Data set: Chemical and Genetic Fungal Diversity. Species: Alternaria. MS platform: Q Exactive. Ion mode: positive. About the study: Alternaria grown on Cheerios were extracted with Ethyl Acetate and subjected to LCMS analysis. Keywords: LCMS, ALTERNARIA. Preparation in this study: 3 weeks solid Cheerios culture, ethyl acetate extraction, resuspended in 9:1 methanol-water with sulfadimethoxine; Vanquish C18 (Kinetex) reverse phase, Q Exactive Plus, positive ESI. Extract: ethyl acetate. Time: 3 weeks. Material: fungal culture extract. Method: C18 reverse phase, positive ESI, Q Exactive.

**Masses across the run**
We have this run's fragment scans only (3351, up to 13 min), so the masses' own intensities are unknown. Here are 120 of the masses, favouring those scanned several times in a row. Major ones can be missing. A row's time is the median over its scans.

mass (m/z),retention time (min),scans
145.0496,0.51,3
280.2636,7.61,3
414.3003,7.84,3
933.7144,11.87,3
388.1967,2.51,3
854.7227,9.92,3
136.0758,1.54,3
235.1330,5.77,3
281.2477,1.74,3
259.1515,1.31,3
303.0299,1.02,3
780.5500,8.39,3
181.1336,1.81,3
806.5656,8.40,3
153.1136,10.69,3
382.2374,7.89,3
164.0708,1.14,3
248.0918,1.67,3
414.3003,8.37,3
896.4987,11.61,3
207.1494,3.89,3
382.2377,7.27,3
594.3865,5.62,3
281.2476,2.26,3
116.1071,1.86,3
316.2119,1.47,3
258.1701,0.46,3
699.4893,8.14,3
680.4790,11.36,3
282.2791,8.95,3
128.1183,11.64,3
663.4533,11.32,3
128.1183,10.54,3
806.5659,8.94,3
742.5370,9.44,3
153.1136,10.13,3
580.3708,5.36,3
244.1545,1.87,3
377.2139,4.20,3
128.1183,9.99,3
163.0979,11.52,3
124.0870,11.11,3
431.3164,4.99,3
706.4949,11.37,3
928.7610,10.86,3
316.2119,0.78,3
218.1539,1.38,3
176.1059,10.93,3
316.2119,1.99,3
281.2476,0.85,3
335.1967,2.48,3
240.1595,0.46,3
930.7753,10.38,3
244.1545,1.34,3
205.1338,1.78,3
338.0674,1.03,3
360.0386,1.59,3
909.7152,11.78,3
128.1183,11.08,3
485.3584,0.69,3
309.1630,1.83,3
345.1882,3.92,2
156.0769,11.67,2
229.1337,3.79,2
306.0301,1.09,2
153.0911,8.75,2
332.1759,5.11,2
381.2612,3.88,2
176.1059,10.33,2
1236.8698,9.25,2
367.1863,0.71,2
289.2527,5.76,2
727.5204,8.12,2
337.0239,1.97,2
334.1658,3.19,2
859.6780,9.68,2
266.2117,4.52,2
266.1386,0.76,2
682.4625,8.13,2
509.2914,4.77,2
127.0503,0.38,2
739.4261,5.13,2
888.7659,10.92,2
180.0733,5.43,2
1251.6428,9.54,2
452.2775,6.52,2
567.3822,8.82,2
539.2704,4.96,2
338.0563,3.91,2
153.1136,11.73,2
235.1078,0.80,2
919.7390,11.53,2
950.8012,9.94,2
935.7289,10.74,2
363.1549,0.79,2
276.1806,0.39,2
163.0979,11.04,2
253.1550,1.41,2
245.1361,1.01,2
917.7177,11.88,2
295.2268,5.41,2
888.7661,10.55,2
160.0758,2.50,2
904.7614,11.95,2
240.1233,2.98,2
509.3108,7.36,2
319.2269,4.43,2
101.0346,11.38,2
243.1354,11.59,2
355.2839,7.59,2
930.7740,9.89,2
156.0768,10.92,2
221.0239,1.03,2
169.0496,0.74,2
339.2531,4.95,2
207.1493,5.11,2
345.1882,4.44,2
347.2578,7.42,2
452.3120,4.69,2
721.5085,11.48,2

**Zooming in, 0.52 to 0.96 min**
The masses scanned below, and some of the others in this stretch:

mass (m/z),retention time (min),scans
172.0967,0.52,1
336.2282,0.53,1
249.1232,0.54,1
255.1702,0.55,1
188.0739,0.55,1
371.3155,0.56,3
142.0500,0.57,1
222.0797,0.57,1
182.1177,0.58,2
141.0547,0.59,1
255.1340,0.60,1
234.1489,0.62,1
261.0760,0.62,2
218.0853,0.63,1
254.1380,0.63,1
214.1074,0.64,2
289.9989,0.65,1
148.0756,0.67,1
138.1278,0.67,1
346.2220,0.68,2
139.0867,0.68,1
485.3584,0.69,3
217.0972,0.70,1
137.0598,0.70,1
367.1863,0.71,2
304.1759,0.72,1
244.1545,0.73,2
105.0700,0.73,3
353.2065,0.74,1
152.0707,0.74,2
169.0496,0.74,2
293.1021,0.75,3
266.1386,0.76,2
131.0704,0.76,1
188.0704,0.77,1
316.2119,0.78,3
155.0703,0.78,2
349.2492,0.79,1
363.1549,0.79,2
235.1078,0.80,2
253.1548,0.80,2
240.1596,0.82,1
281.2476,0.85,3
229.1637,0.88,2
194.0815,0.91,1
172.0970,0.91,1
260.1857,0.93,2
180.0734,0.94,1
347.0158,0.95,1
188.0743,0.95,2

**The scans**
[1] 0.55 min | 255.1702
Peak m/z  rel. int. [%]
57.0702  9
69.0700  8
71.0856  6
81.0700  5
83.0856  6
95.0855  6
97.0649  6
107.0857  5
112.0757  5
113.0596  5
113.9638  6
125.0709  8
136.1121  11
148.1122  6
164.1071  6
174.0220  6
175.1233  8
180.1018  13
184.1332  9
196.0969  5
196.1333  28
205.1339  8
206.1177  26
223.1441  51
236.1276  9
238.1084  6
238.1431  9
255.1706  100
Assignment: Ion formula probably C13H23N2O3+. This ion alone may not settle the call.
Fragment ions: 255.1706 C13H23N2O3+ (precursor) | 238.1431 C13H20NO3+ | 223.1441 C12H19N2O2+ | 206.1177 C12H16NO2+ | 205.1339 C12H17N2O+ | 196.1333 C11H18NO2+ | 196.0969 C10H14NO3+ | 184.1332 C10H18NO2+ | 180.1018 C10H14NO2+ | 175.1233 C11H15N2+ | 164.1071 C10H14NO+ | 148.1122 C10H14N+ | 136.1121 C9H14N+ | 125.0709 C6H9N2O+ | 113.0596 C6H9O2+ | 112.0757 C6H10NO+ | 107.0857 C8H11+ | 97.0649 C6H9O+ | 95.0855 C7H11+ | 83.0856 C6H11+ | 81.0700 C6H9+ | 71.0856 C5H11+ | 69.0700 C5H9+ | 57.0702 C4H9+

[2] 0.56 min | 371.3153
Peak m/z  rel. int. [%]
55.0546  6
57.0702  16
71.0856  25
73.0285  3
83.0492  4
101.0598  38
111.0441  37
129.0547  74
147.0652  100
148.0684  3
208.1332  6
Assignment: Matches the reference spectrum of Di(2-ethylhexyl) adipate. Formula C22H42O4, ion [M+H]+, structure CCCCC(CC)COC(=O)CCCCC(=O)OCC(CC)CCCC. (Fatty Acyls).
Fragment ions: 147.0652 C6H11O4+ | 129.0547 C6H9O3+ | 111.0441 C6H7O2+ | 101.0598 C5H9O2+ | 71.0856 C5H11+ | 57.0702 C4H9+ | 55.0546 C4H7+

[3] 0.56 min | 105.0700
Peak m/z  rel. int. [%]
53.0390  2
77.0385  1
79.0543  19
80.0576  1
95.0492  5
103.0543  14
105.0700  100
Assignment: Ion formula C8H9+; adduct and structure open.
Fragment ions: 105.0700 C8H9+ (precursor) | 79.0543 C6H7+ | 77.0385 C6H5+ | 53.0390 C4H5+

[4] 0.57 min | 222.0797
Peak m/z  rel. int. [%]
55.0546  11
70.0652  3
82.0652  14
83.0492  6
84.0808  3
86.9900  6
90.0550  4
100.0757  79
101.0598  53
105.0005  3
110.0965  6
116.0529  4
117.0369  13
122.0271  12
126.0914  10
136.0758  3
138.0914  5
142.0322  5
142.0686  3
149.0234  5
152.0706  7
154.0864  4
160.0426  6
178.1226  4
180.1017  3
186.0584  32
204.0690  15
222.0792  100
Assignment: Likely formula C8H15NO4S ([M+H]+, ion C8H16NO4S+). Class: Carboxylic acids and derivatives.
Candidates for C8H15NO4S [M+H]+, with the chance of each: 5-[[(1R)-1-carboxy-2-sulfanylethyl]amino]pentanoic acid, O=C(O)CCCCNC(CS)C(=O)O 15% | not listed 85%
Fragment ions: 222.0792 C8H16NO4S+ (precursor) | 204.0690 C8H14NO3S+ | 186.0584 C8H12NO2S+ | 160.0426 C6H10NO2S+ | 154.0864 C8H12NO2+ | 152.0706 C8H10NO2+ | 142.0322 C6H8NOS+ | 138.0914 C8H12NO+ | 126.0914 C7H12NO+ | 122.0271 C3H8NO2S+ | 117.0369 C5H9OS+ | 116.0529 C5H10NS+ | 110.0965 C7H12N+ | 101.0598 C5H9O2+ | 100.0757 C5H10NO+ | 90.0550 C3H8NO2+ | 86.9900 C3H3OS+ | 83.0492 C5H7O+ | 82.0652 C5H8N+ | 55.0546 C4H7+

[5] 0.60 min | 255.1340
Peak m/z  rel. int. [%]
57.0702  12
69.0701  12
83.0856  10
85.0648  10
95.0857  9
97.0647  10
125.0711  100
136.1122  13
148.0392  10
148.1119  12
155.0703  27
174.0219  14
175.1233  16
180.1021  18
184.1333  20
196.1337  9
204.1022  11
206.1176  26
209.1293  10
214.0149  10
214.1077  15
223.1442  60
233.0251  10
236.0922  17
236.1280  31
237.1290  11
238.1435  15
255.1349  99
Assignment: Likely formula C12H18N2O4 ([M+H]+, ion C12H19N2O4+).
Candidates for C12H18N2O4 [M+H]+, with the chance of each: Midodrine, COc1ccc(OC)c(C(O)CNC(=O)CN)c1 7% | CC(C)(C)C(=O)c1no[n+]([O-])c1C(=O)C(C)(C)C 4% | not listed 89%
Fragment ions: 255.1349 C12H19N2O4+ (precursor) | 214.1077 C10H16NO4+ | 209.1293 C11H17N2O2+ | 196.1337 C11H18NO2+ | 184.1333 C10H18NO2+ | 180.1021 C10H14NO2+ | 175.1233 C11H15N2+ | 155.0703 C8H11O3+ | 148.1119 C10H14N+ | 136.1122 C9H14N+ | 125.0711 C6H9N2O+ | 97.0647 C6H9O+ | 95.0857 C7H11+ | 85.0648 C5H9O+ | 83.0856 C6H11+ | 69.0701 C5H9+ | 57.0702 C4H9+

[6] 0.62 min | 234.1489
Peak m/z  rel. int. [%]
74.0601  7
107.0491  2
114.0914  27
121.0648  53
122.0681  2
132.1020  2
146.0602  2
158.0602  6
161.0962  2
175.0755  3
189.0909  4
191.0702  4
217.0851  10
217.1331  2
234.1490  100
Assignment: Ion formula C14H20NO2+; adduct and structure open. Class: Phenols.
Fragment ions: 234.1490 C14H20NO2+ (precursor) | 189.0909 C12H13O2+ | 175.0755 C11H11O2+ | 121.0648 C8H9O+ | 114.0914 C6H12NO+ | 74.0601 C3H8NO+

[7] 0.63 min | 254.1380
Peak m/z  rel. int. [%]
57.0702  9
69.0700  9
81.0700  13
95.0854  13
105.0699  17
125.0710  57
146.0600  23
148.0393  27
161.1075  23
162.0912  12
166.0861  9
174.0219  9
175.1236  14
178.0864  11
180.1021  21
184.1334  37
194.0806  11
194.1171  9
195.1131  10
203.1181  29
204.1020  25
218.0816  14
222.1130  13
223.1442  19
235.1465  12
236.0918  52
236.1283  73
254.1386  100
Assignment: Mass differences fit H2O to 236.1283, CH4O to 222.1130, C2H4O2 to 194.1171. Low-mass fragments fit 161.1075 C10H13N2+, 105.0699 C8H9+, 95.0854 C7H11+, 81.0700 C6H9+, 69.0700 C5H9+, 57.0702 C4H9+. No confident formula. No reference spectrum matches.

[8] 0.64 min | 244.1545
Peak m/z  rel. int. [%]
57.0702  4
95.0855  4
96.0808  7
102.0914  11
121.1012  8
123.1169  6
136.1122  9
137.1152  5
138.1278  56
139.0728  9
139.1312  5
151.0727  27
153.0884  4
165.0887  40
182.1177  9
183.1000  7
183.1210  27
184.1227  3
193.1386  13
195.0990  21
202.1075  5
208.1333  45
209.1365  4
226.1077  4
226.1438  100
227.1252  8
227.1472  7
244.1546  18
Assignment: Ion formula C12H22NO4+; adduct and structure open.
Fragment ions: 244.1546 C12H22NO4+ (precursor) | 226.1438 C12H20NO3+ | 208.1333 C12H18NO2+ | 202.1075 C9H16NO4+ | 182.1177 C10H16NO2+ | 138.1278 C9H16N+ | 136.1122 C9H14N+ | 123.1169 C9H15+ | 121.1012 C9H13+ | 102.0914 C5H12NO+ | 96.0808 C6H10N+ | 95.0855 C7H11+

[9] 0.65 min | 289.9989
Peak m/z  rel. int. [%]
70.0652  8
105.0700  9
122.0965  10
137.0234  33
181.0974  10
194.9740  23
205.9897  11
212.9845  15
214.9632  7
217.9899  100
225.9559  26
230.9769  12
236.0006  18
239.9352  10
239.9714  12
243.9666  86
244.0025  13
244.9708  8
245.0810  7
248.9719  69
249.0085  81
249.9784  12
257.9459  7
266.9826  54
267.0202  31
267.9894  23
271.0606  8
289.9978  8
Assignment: Low-mass fragments fit 70.0652 C4H8N+. No confident formula. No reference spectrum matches.

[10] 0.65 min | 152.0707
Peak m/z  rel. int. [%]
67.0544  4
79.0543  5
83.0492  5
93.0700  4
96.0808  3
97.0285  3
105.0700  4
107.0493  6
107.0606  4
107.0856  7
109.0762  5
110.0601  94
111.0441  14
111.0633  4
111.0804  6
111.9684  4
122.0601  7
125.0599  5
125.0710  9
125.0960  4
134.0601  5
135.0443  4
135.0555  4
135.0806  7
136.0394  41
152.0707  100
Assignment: Ion formula C8H10NO2+; adduct and structure open.
Fragment ions: 152.0707 C8H10NO2+ (precursor) | 136.0394 C7H6NO2+ | 135.0443 C8H7O2+ | 134.0601 C8H8NO+ | 125.0599 C7H9O2+ | 122.0601 C7H8NO+ | 111.0441 C6H7O2+ | 110.0601 C6H8NO+ | 107.0493 C7H7O+ | 93.0700 C7H9+ | 83.0492 C5H7O+ | 79.0543 C6H7+ | 67.0544 C5H7+

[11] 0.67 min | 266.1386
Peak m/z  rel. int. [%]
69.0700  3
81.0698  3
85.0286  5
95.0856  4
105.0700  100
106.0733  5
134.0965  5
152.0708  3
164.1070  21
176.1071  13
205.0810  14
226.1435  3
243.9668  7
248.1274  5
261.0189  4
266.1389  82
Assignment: Ion formula C14H20NO4+; adduct and structure open.
Candidates for C14H21NO5 [M+H-H2O]+, with the chance of each: 3,4,5,6-tetrahydroxy-2-(2-phenylethylamino)hexanal, O=CC(NCCc1ccccc1)C(O)C(O)C(O)CO 10% | OCC1OC(NCCc2ccccc2)C(O)C(O)C1O (in silico) 5% | not listed 85%
Fragment ions: 266.1389 C14H20NO4+ (precursor) | 248.1274 C14H18NO3+ | 176.1071 C11H14NO+ | 164.1070 C10H14NO+ | 134.0965 C9H12N+ | 105.0700 C8H9+ | 85.0286 C4H5O2+

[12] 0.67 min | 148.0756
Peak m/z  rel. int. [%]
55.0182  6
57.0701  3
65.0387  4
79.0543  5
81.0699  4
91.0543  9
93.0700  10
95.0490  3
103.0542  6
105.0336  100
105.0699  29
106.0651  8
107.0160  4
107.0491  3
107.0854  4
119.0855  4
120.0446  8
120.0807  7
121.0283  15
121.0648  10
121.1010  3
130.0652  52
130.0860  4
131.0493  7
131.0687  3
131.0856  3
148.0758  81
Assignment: Ion formula C9H10NO+; adduct and structure open.
Fragment ions: 148.0758 C9H10NO+ (precursor) | 131.0493 C9H7O+ | 130.0652 C9H8N+ | 121.0648 C8H9O+ | 120.0807 C8H10N+ | 120.0446 C7H6NO+ | 106.0651 C7H8N+ | 105.0699 C8H9+ | 105.0336 C7H5O+ | 103.0542 C8H7+ | 93.0700 C7H9+ | 91.0543 C7H7+ | 79.0543 C6H7+ | 55.0182 C3H3O+

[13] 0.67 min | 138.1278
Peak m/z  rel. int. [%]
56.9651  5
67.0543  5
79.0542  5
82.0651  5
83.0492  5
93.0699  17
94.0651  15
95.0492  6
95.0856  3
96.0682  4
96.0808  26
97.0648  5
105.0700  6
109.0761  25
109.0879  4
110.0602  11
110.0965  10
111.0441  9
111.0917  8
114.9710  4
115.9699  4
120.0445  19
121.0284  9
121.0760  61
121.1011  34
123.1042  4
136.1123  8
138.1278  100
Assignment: Ion formula C9H16N+; adduct and structure open.

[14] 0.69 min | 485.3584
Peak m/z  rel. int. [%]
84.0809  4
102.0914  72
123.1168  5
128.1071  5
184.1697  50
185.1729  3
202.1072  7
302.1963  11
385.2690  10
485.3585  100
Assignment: Likely formula C26H48N2O6 ([M+H]+, ion C26H49N2O6+). Class: Piperidines.
Candidates for C26H48N2O6 [M+H]+, with the chance of each: CC1(C)CC(OC(=O)CCC(=O)OC2CC(C)(C)N(CCO)C(C)(C)C2)CC(C)(C)N1CCO 49% | CCON1C(C)(C)CC(OC(=O)CCC(=O)OC2CC(C)(C)N(OCC)C(C)(C)C2)CC1(C)C 5% | not listed 46%
Fragment ions: 485.3585 C26H49N2O6+ (precursor) | 385.2690 C20H37N2O5+ | 302.1963 C15H28NO5+ | 202.1072 C9H16NO4+ | 184.1697 C11H22NO+ | 128.1071 C7H14NO+ | 123.1168 C9H15+ | 102.0914 C5H12NO+ | 84.0809 C5H10N+

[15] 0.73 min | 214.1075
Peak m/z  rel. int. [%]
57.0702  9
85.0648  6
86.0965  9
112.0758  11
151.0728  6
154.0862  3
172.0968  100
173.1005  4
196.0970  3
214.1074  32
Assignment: Ion formula C10H16NO4+; adduct and structure open.
Fragment ions: 214.1074 C10H16NO4+ (precursor) | 172.0968 C8H14NO3+ | 112.0758 C6H10NO+ | 86.0965 C5H12N+ | 85.0648 C5H9O+ | 57.0702 C4H9+

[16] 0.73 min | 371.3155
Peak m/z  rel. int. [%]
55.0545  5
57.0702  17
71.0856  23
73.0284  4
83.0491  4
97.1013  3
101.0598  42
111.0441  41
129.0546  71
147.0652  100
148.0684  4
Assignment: C22H42O4, seen as [M+H]+. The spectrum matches Di(2-ethylhexyl) adipate, CCCCC(CC)COC(=O)CCCCC(=O)OCC(CC)CCCC (MSI level 2).
Fragment ions: 147.0652 C6H11O4+ | 129.0546 C6H9O3+ | 111.0441 C6H7O2+ | 101.0598 C5H9O2+ | 71.0856 C5H11+ | 57.0702 C4H9+ | 55.0545 C4H7+

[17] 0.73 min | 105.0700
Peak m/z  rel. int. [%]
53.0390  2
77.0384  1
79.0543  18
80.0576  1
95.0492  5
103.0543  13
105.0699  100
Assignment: Ion formula C8H9+; adduct and structure open.
Fragment ions: 105.0699 C8H9+ (precursor) | 79.0543 C6H7+ | 53.0390 C4H5+

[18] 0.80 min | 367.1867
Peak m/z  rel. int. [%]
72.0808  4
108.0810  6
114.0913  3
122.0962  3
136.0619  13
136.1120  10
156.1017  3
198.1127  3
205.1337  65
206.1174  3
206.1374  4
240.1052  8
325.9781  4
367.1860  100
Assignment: Ion formula probably C18H27N2O6+.
Candidates for C18H26N2O6 [M+H]+, with the chance of each: CN(C)CCc1c[nH]c2ccc(OC3OC(CO)C(O)C(O)C3O)cc12 20% | CN(C)CCc1c[nH]c2cccc(OC3(CO)OC(CO)C(O)C3O)c12 3% | not listed 77%
Fragment ions: 367.1860 C18H27N2O6+ (precursor) | 206.1174 C12H16NO2+ | 205.1337 C12H17N2O+ | 198.1127 C10H16NO3+ | 156.1017 C8H14NO2+ | 136.1120 C9H14N+ | 122.0962 C8H12N+ | 114.0913 C6H12NO+ | 108.0810 C7H10N+ | 72.0808 C4H10N+

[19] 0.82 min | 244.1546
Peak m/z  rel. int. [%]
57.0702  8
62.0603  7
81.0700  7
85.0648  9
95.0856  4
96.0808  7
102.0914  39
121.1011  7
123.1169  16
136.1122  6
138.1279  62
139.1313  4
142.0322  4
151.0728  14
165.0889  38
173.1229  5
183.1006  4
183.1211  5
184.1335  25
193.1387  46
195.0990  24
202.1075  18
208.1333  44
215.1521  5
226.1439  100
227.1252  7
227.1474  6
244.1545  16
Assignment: Ion formula C12H22NO4+; adduct and structure open.
Fragment ions: 244.1545 C12H22NO4+ (precursor) | 226.1439 C12H20NO3+ | 208.1333 C12H18NO2+ | 202.1075 C9H16NO4+ | 184.1335 C10H18NO2+ | 138.1279 C9H16N+ | 136.1122 C9H14N+ | 123.1169 C9H15+ | 121.1011 C9H13+ | 102.0914 C5H12NO+ | 96.0808 C6H10N+ | 95.0856 C7H11+ | 85.0648 C5H9O+ | 81.0700 C6H9+ | 62.0603 C2H8NO+ | 57.0702 C4H9+

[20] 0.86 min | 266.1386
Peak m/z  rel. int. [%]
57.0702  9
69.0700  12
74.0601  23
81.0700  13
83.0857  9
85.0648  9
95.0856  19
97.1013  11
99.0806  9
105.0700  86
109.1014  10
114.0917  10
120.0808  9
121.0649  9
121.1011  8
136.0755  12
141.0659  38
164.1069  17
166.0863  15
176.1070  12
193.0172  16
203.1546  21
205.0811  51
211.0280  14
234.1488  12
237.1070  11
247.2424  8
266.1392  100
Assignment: Ion formula probably C14H20NO4+.
Fragment ions: 266.1392 C14H20NO4+ (precursor) | 176.1070 C11H14NO+ | 166.0863 C9H12NO2+ | 164.1069 C10H14NO+ | 136.0755 C8H10NO+ | 121.1011 C9H13+ | 121.0649 C8H9O+ | 120.0808 C8H10N+ | 114.0917 C6H12NO+ | 109.1014 C8H13+ | 105.0700 C8H9+ | 99.0806 C6H11O+ | 97.1013 C7H13+ | 95.0856 C7H11+ | 85.0648 C5H9O+ | 83.0857 C6H11+ | 81.0700 C6H9+ | 74.0601 C3H8NO+ | 69.0700 C5H9+ | 57.0702 C4H9+

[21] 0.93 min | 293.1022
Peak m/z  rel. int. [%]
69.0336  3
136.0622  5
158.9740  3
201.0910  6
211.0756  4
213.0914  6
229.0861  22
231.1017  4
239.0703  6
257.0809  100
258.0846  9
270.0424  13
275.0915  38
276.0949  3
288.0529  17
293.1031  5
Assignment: Tentative: Altenuene (C15H16O6, [M+H]+), COc1cc(O)c2c(c1)C1=CC(O)C(O)CC1(C)OC2=O, or a close isomer.
Fragment ions: 293.1031 C15H17O6+ (precursor) | 275.0915 C15H15O5+ | 257.0809 C15H13O4+ | 239.0703 C15H11O3+ | 231.1017 C14H15O3+ | 229.0861 C14H13O3+ | 213.0914 C14H13O2+ | 211.0756 C14H11O2+ | 201.0910 C13H13O2+ | 69.0336 C4H5O+

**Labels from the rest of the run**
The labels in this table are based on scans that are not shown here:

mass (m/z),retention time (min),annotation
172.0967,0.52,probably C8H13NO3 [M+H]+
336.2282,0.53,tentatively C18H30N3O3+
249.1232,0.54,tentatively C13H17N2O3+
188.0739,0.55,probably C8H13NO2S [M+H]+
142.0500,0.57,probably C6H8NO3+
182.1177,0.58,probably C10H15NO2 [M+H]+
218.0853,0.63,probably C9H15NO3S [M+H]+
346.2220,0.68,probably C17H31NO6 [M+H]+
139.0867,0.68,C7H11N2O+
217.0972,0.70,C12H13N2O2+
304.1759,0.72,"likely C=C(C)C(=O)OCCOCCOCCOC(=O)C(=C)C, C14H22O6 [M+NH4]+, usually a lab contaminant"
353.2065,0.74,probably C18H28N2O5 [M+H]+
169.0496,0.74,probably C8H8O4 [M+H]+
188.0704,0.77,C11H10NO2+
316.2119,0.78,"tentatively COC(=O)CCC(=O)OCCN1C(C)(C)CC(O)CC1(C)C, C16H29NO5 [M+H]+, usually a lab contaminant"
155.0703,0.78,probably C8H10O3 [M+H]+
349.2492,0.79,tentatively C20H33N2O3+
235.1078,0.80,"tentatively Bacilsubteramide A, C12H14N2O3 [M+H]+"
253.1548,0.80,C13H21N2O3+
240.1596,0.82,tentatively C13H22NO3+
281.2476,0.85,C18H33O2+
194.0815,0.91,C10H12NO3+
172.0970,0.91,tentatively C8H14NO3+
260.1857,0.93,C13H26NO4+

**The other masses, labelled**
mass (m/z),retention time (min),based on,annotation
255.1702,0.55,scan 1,tentatively C13H23N2O3+
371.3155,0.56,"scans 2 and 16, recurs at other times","putatively Di(2-ethylhexyl) adipate, C22H42O4 [M+H]+, usually a lab contaminant (perhaps background, or a peak's tail)"
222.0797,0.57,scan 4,probably C8H15NO4S [M+H]+
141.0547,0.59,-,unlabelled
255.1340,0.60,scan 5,probably C12H18N2O4 [M+H]+
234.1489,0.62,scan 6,C14H20NO2+
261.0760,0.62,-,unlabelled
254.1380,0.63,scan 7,unlabelled
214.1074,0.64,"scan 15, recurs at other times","C10H16NO4+ (perhaps background, or a peak's tail)"
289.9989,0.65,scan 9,unlabelled
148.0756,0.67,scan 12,C9H10NO+
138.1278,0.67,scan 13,probably C9H16N+
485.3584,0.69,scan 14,probably C26H48N2O6 [M+H]+
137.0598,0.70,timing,probably [M+H-H2O]+ of the molecule that gives 155.0703 (C8H10O3)
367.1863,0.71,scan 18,tentatively C18H27N2O6+
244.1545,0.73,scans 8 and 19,C12H22NO4+
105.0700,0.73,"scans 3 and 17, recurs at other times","C8H9+ (perhaps background, or a peak's tail)"
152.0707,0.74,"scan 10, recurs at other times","C8H10NO2+ (perhaps background, or a peak's tail)"
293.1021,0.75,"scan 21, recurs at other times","tentatively Altenuene or an isomer, C15H16O6 [M+H]+ (perhaps background, or a peak's tail)"
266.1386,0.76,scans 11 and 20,C14H20NO4+
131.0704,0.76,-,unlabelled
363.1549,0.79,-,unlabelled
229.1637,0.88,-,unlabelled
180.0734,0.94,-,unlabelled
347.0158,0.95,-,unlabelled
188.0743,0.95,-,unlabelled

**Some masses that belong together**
- At 0.78 min, 2 masses probably come from one molecule, C8H10O3: 155.0703 [M+H]+ and 137.0598 [M+H-H2O]+.